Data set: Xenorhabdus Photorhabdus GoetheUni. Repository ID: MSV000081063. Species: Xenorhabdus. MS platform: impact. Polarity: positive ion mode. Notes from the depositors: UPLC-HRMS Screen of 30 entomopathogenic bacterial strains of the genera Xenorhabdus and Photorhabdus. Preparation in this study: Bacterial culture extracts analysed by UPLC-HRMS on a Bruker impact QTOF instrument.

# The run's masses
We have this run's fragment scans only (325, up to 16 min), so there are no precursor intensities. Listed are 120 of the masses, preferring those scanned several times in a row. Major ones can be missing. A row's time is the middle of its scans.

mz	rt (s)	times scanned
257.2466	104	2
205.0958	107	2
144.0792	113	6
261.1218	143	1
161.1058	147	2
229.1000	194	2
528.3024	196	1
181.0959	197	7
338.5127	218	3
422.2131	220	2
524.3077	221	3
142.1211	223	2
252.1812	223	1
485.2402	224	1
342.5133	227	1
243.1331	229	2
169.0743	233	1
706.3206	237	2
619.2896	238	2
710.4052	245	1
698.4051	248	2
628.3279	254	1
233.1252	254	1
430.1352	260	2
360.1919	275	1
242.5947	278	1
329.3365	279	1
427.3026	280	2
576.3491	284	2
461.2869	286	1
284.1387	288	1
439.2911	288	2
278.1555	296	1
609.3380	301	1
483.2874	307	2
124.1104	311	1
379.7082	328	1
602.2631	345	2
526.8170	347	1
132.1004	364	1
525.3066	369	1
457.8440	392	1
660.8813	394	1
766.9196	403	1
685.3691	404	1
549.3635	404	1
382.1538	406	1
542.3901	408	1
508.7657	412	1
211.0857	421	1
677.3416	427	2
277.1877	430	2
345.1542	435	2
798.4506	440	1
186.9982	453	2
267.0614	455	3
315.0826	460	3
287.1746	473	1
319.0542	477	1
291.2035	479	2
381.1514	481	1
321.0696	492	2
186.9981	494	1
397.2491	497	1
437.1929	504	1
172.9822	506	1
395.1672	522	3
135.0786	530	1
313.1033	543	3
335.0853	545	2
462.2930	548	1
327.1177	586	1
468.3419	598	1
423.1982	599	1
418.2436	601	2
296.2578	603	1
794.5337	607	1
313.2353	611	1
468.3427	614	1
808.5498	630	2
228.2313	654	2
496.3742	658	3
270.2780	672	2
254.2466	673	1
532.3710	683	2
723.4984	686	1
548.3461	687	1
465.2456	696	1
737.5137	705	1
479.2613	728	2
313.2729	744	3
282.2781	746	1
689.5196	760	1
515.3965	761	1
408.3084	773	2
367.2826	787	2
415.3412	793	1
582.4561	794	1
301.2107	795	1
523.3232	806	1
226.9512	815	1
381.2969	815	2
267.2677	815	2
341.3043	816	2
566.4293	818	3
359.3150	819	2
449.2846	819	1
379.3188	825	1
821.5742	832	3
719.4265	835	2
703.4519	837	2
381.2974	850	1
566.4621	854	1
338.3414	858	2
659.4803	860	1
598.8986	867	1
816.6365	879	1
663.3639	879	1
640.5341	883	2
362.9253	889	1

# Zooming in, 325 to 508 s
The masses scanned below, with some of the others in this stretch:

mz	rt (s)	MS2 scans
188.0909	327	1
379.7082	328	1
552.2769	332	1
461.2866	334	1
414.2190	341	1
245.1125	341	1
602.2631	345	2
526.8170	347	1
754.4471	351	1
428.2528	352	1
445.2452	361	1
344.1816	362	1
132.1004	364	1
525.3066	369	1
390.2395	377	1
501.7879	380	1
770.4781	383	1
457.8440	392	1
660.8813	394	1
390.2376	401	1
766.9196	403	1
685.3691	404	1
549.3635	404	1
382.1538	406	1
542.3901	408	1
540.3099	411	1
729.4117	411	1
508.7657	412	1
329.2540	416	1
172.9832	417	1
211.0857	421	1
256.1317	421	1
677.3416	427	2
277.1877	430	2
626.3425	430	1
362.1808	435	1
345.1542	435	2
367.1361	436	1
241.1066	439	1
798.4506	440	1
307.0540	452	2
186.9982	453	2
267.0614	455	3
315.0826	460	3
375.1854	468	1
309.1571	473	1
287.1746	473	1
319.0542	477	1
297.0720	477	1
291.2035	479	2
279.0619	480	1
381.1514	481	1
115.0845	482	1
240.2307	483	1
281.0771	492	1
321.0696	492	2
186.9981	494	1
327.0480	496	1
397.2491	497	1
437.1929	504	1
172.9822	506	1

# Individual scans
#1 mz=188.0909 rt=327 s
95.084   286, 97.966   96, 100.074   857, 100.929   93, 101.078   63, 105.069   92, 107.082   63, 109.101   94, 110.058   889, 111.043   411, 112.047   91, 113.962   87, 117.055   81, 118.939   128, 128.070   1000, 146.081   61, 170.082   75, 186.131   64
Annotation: The ion is C8H14NO4+.
Peak assignments: m/z 170.082 C8H12NO3+ (H2O lost) | m/z 146.081 C6H12NO3+ (C2H2O lost) | m/z 128.070 C6H10NO2+ (C2H4O2 lost) | m/z 117.055 C5H9O3+ (C3H5NO lost) | m/z 111.043 C6H7O2+ (C2H7NO2 lost) | m/z 110.058 C6H8NO+ (C2H6O3 lost) | m/z 100.074 C5H10NO+ (C3H4O3 lost) | m/z 95.084 C7H11+ (CH3NO4 lost)

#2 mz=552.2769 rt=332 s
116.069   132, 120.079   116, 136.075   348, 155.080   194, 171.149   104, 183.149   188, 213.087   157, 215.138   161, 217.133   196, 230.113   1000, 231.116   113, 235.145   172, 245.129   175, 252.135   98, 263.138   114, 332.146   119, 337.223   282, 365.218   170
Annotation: C27H39N5NaO6+; most likely C27H39N5O6 as [M+Na]+. No structure assigned. This scan alone may not settle the call.
Ranked candidates for C27H39N5O6 [M+Na]+: 9% CCC(C)C(NC(=O)C1CCCN1C(=O)C(Cc1ccccc1)NC(=O)C1CCCN1C(=O)CN)C(=O)O | 4% CC(C)CC(NC(=O)C1CCCN1C(=O)C(Cc1ccccc1)NC(=O)C1CCCN1C(=O)CN)C(=O)O | 87% other
Peak assignments: m/z 217.133 C13H17N2O+ | m/z 183.149 C10H19N2O+ | m/z 171.149 C9H19N2O+ | m/z 136.075 C8H10NO+ | m/z 120.079 C8H10N+ | m/z 116.069 C5H10NO2+

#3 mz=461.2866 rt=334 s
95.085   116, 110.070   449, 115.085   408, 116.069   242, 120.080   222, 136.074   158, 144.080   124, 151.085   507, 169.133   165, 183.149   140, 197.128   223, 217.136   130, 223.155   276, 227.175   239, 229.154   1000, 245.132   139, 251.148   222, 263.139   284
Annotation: Small ions: 120.080 C8H10N+, 116.069 C5H10NO2+, 115.085 C5H11N2O+.

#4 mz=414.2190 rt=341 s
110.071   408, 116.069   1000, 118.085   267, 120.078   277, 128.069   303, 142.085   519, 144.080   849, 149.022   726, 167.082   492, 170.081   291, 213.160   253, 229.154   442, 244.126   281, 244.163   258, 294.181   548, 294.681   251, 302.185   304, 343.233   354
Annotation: Small ions: 118.085 C5H12NO2+, 116.069 C5H10NO2+.

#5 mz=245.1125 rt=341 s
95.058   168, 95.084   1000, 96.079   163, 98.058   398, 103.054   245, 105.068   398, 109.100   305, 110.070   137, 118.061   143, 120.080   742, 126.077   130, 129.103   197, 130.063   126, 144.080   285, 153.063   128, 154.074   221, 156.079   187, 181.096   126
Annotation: Mass differences fit CH2O2 + H2O to 181.096. Small ions: 129.103 C6H13N2O+, 103.054 C8H7+. Candidate ion formulas, none certain: C10H17N2O5+ 0.38.

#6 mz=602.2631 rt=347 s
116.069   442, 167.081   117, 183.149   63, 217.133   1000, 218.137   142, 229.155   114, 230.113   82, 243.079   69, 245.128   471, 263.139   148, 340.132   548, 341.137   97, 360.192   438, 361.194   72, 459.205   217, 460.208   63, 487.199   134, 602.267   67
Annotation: C29H40N5O7S+; most likely C29H39N5O7S as [M+H]+. No structure assigned.
Ranked candidates for C29H39N5O7S [M+H]+: 22% CSCCC(NC(=O)C1CCC(=O)N1)C(=O)N1CCCC1C(=O)NC(Cc1ccccc1)C(=O)N1CCCC1C(=O)O (in silico) | 78% other
Peak assignments: m/z 487.199 C24H31N4O5S+ | m/z 183.149 C10H19N2O+ | m/z 167.081 C8H11N2O2+ | m/z 116.069 C5H10NO2+

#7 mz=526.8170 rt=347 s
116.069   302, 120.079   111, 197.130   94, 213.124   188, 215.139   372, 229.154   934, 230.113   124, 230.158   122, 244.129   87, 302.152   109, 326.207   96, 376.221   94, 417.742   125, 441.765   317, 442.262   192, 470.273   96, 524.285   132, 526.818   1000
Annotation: Small ions: 116.069 C5H10NO2+.

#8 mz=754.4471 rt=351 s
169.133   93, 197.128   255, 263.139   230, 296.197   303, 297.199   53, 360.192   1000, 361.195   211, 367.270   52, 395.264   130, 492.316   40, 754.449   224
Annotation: C39H60N7O8+; most likely C39H59N7O8 as [M+H]+. No structure assigned. Class: Polypeptides.
Ranked candidates for C39H59N7O8 [M+H]+: 12% CC(C)C(N)C(=O)N1CCCC1C(=O)NC(C(=O)NC(C(=O)N1CCCC1C(=O)N1CCCC1C(=O)NC(Cc1ccccc1)C(=O)O)C(C)C)C(C)C (in silico) | 88% other
Peak assignments: m/z 754.449 C39H60N7O8+ precursor | m/z 197.128 C10H17N2O2+ | m/z 169.133 C9H17N2O+

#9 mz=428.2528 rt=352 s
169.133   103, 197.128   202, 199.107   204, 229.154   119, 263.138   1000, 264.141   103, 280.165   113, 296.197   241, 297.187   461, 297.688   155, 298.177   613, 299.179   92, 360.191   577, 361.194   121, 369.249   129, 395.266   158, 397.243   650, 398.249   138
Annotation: Mass differences fit C5H8 to 360.191.

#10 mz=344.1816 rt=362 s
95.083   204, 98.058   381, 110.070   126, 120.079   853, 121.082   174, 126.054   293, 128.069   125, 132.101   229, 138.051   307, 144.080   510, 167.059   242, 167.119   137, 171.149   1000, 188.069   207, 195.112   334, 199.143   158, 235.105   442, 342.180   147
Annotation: Small ions: 144.080 C10H10N+.

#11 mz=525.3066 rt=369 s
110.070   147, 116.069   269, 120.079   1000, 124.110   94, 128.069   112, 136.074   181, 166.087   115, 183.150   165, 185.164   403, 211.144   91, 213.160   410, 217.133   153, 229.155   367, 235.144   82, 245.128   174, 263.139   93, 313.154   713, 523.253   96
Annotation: Tentative composition C24H41N6O7+. The call may need more than this one scan.
Ranked candidates for C24H40N6O7 [M+H]+: 10% CC(C)C(NC(=O)C1CCCN1C(=O)CNC(=O)C(NC(=O)C1CCCN1C(=O)CN)C(C)C)C(=O)O (in silico) | 90% other
Peak assignments: m/z 217.133 C13H17N2O+ | m/z 211.144 C11H19N2O2+ | m/z 185.164 C10H21N2O+ | m/z 136.074 C8H10NO+ | m/z 128.069 C6H10NO2+ | m/z 124.110 C8H14N+ | m/z 120.079 C8H10N+ | m/z 116.069 C5H10NO2+ | m/z 110.070 C5H8N3+

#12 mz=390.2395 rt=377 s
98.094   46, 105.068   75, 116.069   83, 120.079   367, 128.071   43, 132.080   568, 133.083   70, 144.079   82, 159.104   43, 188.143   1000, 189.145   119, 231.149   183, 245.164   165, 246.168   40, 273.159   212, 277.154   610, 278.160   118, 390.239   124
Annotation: Tentative composition C21H32N3O4+.
Peak assignments: m/z 390.239 C21H32N3O4+ precursor | m/z 273.159 C16H21N2O2+ | m/z 245.164 C15H21N2O+ | m/z 231.149 C14H19N2O+ | m/z 188.143 C13H18N+ | m/z 144.079 C10H10N+ | m/z 132.080 C9H10N+ | m/z 128.071 C6H10NO2+ | m/z 120.079 C8H10N+ | m/z 116.069 C5H10NO2+ | m/z 105.068 C8H9+ | m/z 98.094 C6H12N+

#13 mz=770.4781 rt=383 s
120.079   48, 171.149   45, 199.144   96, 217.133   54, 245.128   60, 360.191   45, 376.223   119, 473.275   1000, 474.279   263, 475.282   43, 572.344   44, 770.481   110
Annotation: C40H64N7O8+; most likely C40H63N7O8 as [M+H]+. No structure assigned.
Ranked candidates for C40H63N7O8 [M+H]+: 15% CC(C)CC(NC(=O)C(Cc1ccccc1)NC(=O)C1CCCN1C(=O)C1CCCN1C(=O)C(NC(=O)C(NC(=O)C(N)C(C)C)C(C)C)C(C)C)C(=O)O (in silico) | 85% other
Peak assignments: m/z 770.481 C40H64N7O8+ precursor | m/z 217.133 C13H17N2O+ | m/z 171.149 C9H19N2O+ | m/z 120.079 C8H10N+

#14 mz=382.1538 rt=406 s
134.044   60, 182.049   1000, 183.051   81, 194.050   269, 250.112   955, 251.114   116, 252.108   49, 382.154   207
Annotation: Likely CSc1nc(NCC=C(C)C)c2ncn(C3OC(CO)C(O)C3O)c2n1 (C16H23N5O4S, [M+H]+).
Ranked candidates for C16H23N5O4S [M+H]+: 74% CSc1nc(NCC=C(C)C)c2ncn(C3OC(CO)C(O)C3O)c2n1 | 26% other
Peak assignments: m/z 382.154 C16H24N5O4S+ precursor | m/z 250.112 C11H16N5S+

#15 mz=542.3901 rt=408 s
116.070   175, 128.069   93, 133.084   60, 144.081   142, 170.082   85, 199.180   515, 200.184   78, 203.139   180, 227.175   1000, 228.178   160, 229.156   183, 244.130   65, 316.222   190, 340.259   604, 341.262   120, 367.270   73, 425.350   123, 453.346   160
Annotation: C27H52N5O6+; most likely C27H51N5O6 as [M+H]+. No structure assigned.
Peak assignments: m/z 340.259 C18H34N3O3+ | m/z 316.222 C15H30N3O4+ | m/z 229.156 C16H21O+ | m/z 203.139 C9H19N2O3+ | m/z 199.180 C11H23N2O+ | m/z 144.081 C10H10N+ | m/z 128.069 C6H10NO2+ | m/z 116.070 C5H10NO2+

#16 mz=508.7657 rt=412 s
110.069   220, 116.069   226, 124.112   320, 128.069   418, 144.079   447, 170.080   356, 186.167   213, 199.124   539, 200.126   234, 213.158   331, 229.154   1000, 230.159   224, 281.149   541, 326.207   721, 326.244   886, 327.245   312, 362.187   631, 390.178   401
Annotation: Small ions: 124.112 C8H14N+, 116.069 C5H10NO2+.

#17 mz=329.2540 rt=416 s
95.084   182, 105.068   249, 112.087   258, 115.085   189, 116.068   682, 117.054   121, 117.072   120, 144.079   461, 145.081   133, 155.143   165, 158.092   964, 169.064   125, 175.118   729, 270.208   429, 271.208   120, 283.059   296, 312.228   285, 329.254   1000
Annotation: [M+H]+ of C16H32N4O3. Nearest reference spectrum C10:0 N-Acyl Arginine, CCCCCCCCCC(=O)NC(CCCN=C(N)N)C(=O)O; the fit is partial, so an isomer is as likely.
Peak assignments: m/z 329.254 C16H33N4O3+ precursor | m/z 312.228 C16H30N3O3+ (NH3 lost) | m/z 271.208 C13H27N4O2+ (C3H6O lost) | m/z 175.118 C6H15N4O2+ | m/z 158.092 C6H12N3O2+ | m/z 155.143 C10H19O+ | m/z 115.085 C5H11N2O+ | m/z 112.087 C5H10N3+ | m/z 95.084 C7H11+

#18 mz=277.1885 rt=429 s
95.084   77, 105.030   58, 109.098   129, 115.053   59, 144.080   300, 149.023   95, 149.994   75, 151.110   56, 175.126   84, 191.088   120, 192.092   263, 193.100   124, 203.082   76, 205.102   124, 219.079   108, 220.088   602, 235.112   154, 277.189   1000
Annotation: No annotation.

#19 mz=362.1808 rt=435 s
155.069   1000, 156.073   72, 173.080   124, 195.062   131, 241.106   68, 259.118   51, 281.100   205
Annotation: Tentatively CC1CC(=O)OC(C)CC(=O)OC(C)CC(=O)OC(C)CC(=O)O1 (C16H24O8, [M+NH4]+). Another ion of the same compound would help confirm this.
Peak assignments: m/z 281.100 C14H17O6+ | m/z 241.106 C12H17O5+ | m/z 195.062 C10H11O4+ | m/z 173.080 C8H13O4+ | m/z 155.069 C8H11O3+

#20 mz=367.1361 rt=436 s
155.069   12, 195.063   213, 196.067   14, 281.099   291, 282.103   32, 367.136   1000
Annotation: Appears at about the same time as scan 19, and together they fit one molecule, C16H24O8, as [M+NH4]+ there and [M+Na]+ here. The ion is then C16H24NaO8+.
Peak assignments: m/z 367.136 C16H24NaO8+ precursor | m/z 155.069 C8H11O3+

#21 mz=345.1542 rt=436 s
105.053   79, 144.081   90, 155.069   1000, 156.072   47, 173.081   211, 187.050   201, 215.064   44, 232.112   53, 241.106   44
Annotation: Comes out with scan 19, and the two masses fit one molecule, C16H24O8, as [M+NH4]+ there and [M+H]+ here. That would make the ion C16H25O8+.
Peak assignments: m/z 241.106 C12H17O5+ | m/z 173.081 C8H13O4+ | m/z 155.069 C8H11O3+ | m/z 105.053 C4H9O3+

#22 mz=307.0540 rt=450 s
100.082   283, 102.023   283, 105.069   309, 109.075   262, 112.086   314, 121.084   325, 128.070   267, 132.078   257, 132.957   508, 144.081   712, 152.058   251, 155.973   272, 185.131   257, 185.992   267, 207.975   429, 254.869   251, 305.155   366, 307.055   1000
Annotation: Tentative composition C12H16N2NaO2S2+. Another ion of the same compound would help confirm this.

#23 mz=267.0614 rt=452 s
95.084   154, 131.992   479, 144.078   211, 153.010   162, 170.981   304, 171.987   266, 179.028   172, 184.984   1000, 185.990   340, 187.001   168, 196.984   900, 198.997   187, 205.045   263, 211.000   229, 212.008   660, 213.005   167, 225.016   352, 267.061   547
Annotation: Tentative composition C12H15N2OS2+.
Peak assignments: m/z 267.061 C12H15N2OS2+ precursor | m/z 225.016 C9H9N2OS2+ (C3H6 lost) | m/z 211.000 C8H7N2OS2+ (C4H8 lost) | m/z 198.997 C7H7N2OS2+ (C5H8 lost) | m/z 196.984 C7H5N2OS2+ (C5H10 lost) | m/z 184.984 C6H5N2OS2+ (C6H10 lost) | m/z 171.987 C6H6NOS2+ (C6H9N lost) | m/z 153.010 C6H5N2OS+ | m/z 144.078 C10H10N+ | m/z 131.992 C4H6NS2+ | m/z 95.084 C7H11+

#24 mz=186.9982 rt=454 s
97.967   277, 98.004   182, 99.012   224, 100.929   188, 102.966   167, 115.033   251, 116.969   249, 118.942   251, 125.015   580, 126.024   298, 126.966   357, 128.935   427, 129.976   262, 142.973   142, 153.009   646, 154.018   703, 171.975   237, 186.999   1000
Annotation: C6H7N2OS2+; most likely C6H6N2OS2 as [M+H]+. No structure assigned. This scan alone may not settle the call.
Peak assignments: m/z 186.999 C6H7N2OS2+ precursor | m/z 153.009 C6H5N2OS+ (H2S lost) | m/z 142.973 C4H3N2S2+ (C2H4O lost) | m/z 129.976 C4H4NS2+ (C2H3NO lost) | m/z 126.966 C5H3S2+ (CH4N2O lost) | m/z 125.015 C5H5N2S+ (CH2OS lost) | m/z 115.033 C4H7N2S+ (C2OS lost) | m/z 102.966 C3H3S2+ (C3H4N2O lost) | m/z 98.004 C4H4NS+ (C2H3NOS lost) | m/z 97.967 C3NOS+ (C3H7NS lost)

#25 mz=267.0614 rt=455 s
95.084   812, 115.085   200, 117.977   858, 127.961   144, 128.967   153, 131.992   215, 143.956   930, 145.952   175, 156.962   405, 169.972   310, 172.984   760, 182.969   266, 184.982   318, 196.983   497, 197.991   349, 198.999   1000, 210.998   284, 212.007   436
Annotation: Tentative composition C12H15N2OS2+.
Peak assignments: m/z 210.998 C8H7N2OS2+ (C4H8 lost) | m/z 198.999 C7H7N2OS2+ (C5H8 lost) | m/z 196.983 C7H5N2OS2+ (C5H10 lost) | m/z 184.982 C6H5N2OS2+ (C6H10 lost) | m/z 172.984 C5H5N2OS2+ (C7H10 lost) | m/z 169.972 C6H4NOS2+ (C6H11N lost) | m/z 143.956 C4H2NOS2+ | m/z 131.992 C4H6NS2+ | m/z 127.961 C4H2NS2+ | m/z 117.977 C3H4NS2+ | m/z 115.085 C5H11N2O+ | m/z 95.084 C7H11+

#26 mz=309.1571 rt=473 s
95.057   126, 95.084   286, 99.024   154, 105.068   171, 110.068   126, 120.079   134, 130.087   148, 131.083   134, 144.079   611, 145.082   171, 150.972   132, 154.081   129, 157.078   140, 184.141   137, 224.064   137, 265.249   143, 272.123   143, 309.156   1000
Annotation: C17H22N2NaO2+; most likely C17H22N2O2 as [M+Na]+. No structure assigned. Class: Indoles and derivatives. Another ion of the same compound would help confirm this.
Peak assignments: m/z 309.156 C17H22N2NaO2+ precursor | m/z 224.064 C12H11NNaO2+ (C5H11N lost) | m/z 154.081 C6H13NNaO2+ | m/z 130.087 C6H12NO2+ | m/z 95.057 C3H8N2Na+

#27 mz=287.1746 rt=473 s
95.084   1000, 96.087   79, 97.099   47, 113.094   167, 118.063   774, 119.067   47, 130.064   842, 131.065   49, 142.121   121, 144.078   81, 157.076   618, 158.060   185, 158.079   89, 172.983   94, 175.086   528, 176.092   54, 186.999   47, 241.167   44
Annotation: Elutes with scan 26, and together they fit one molecule, C17H22N2O2, as [M+Na]+ there and [M+H]+ here. So this ion is probably C17H23N2O2+.
Peak assignments: m/z 241.167 C16H21N2+ (CH2O2 lost) | m/z 175.086 C10H11N2O+ | m/z 158.060 C10H8NO+ | m/z 157.076 C10H9N2+ | m/z 144.078 C10H10N+ | m/z 142.121 C8H16NO+ | m/z 130.064 C9H8N+ | m/z 118.063 C8H8N+ | m/z 113.094 C7H13O+ | m/z 97.099 C7H13+ | m/z 95.084 C7H11+

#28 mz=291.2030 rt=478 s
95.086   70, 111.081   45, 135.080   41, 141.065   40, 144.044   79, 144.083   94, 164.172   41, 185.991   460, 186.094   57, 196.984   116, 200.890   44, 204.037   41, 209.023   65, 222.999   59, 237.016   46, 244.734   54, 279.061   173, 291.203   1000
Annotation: Small ions: 95.086 C7H11+.

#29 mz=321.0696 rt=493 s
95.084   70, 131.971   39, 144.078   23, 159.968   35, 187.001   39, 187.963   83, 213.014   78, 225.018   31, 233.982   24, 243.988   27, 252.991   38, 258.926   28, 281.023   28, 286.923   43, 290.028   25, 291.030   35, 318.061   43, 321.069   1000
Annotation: Mass differences fit CH5N to 290.028.

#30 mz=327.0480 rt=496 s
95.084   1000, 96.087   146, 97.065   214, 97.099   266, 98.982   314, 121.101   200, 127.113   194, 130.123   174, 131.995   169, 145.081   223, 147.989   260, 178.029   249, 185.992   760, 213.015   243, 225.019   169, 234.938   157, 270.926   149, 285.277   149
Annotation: Small ions: 121.101 C9H13+, 97.099 C7H13+.

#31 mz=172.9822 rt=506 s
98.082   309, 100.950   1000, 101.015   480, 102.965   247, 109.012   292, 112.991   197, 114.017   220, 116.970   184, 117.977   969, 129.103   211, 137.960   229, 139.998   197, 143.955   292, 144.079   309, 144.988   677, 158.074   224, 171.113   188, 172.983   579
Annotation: Tentative composition C5H5N2OS2+. The call may need more than this one scan.

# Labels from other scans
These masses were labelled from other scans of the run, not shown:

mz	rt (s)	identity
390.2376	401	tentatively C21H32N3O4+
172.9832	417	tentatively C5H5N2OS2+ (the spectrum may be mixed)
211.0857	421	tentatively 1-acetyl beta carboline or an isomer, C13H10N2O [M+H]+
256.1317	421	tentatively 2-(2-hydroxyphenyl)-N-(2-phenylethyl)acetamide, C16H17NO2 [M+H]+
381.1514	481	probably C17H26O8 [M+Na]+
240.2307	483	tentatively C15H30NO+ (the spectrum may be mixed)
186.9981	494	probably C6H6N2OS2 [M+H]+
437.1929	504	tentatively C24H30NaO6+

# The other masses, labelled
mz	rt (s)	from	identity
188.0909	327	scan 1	C8H14NO4+
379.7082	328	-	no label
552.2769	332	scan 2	probably C27H39N5O6 [M+Na]+
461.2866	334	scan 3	no label
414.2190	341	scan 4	no label
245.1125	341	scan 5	no label
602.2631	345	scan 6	probably C29H39N5O7S [M+H]+
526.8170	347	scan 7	no label
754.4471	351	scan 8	probably C39H59N7O8 [M+H]+
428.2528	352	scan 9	no label
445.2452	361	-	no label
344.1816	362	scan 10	no label
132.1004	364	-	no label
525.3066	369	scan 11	tentatively C24H41N6O7+
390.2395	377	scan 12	tentatively C21H32N3O4+
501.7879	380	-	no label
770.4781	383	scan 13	probably C40H63N7O8 [M+H]+
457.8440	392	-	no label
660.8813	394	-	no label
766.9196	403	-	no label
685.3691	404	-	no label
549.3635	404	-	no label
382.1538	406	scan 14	likely CSc1nc(NCC=C(C)C)c2ncn(C3OC(CO)C(O)C3O)c2n1, C16H23N5O4S [M+H]+
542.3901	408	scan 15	probably C27H51N5O6 [M+H]+
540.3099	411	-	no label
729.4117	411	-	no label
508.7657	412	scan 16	no label
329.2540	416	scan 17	tentatively C10:0 N-Acyl Arginine or an isomer, C16H32N4O3 [M+H]+
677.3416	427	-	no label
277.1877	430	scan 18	no label
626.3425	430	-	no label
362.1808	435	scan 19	tentatively CC1CC(=O)OC(C)CC(=O)OC(C)CC(=O)OC(C)CC(=O)O1, C16H24O8 [M+NH4]+
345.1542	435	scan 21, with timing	probably [M+H]+ of the molecule that gives 362.1808 (tentatively CC1CC(=O)OC(C)CC(=O)OC(C)CC(=O)OC(C)CC(=O)O1)
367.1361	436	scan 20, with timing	probably [M+Na]+ of the molecule that gives 362.1808 (tentatively CC1CC(=O)OC(C)CC(=O)OC(C)CC(=O)OC(C)CC(=O)O1)
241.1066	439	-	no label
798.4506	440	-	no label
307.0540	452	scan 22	tentatively C12H16N2NaO2S2+
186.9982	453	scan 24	probably C6H6N2OS2 [M+H]+
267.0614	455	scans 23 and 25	tentatively C12H15N2OS2+
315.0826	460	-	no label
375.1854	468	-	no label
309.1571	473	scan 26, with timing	probably [M+Na]+ of the molecule that gives 287.1746 (C17H22N2O2)
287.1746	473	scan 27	probably C17H22N2O2 [M+H]+
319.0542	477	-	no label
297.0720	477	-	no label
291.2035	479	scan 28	no label
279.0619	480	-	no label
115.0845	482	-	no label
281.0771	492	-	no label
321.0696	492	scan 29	no label
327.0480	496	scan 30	no label
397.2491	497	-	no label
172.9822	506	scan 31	tentatively C5H5N2OS2+

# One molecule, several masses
- At 435 s, 3 masses probably come from one molecule, tentatively CC1CC(=O)OC(C)CC(=O)OC(C)CC(=O)OC(C)CC(=O)O1 (C16H24O8): 362.1808 [M+NH4]+, 345.1542 [M+H]+ and 367.1361 [M+Na]+.
- At 473 s, 2 masses probably come from one molecule, C17H22N2O2: 287.1746 [M+H]+ and 309.1571 [M+Na]+.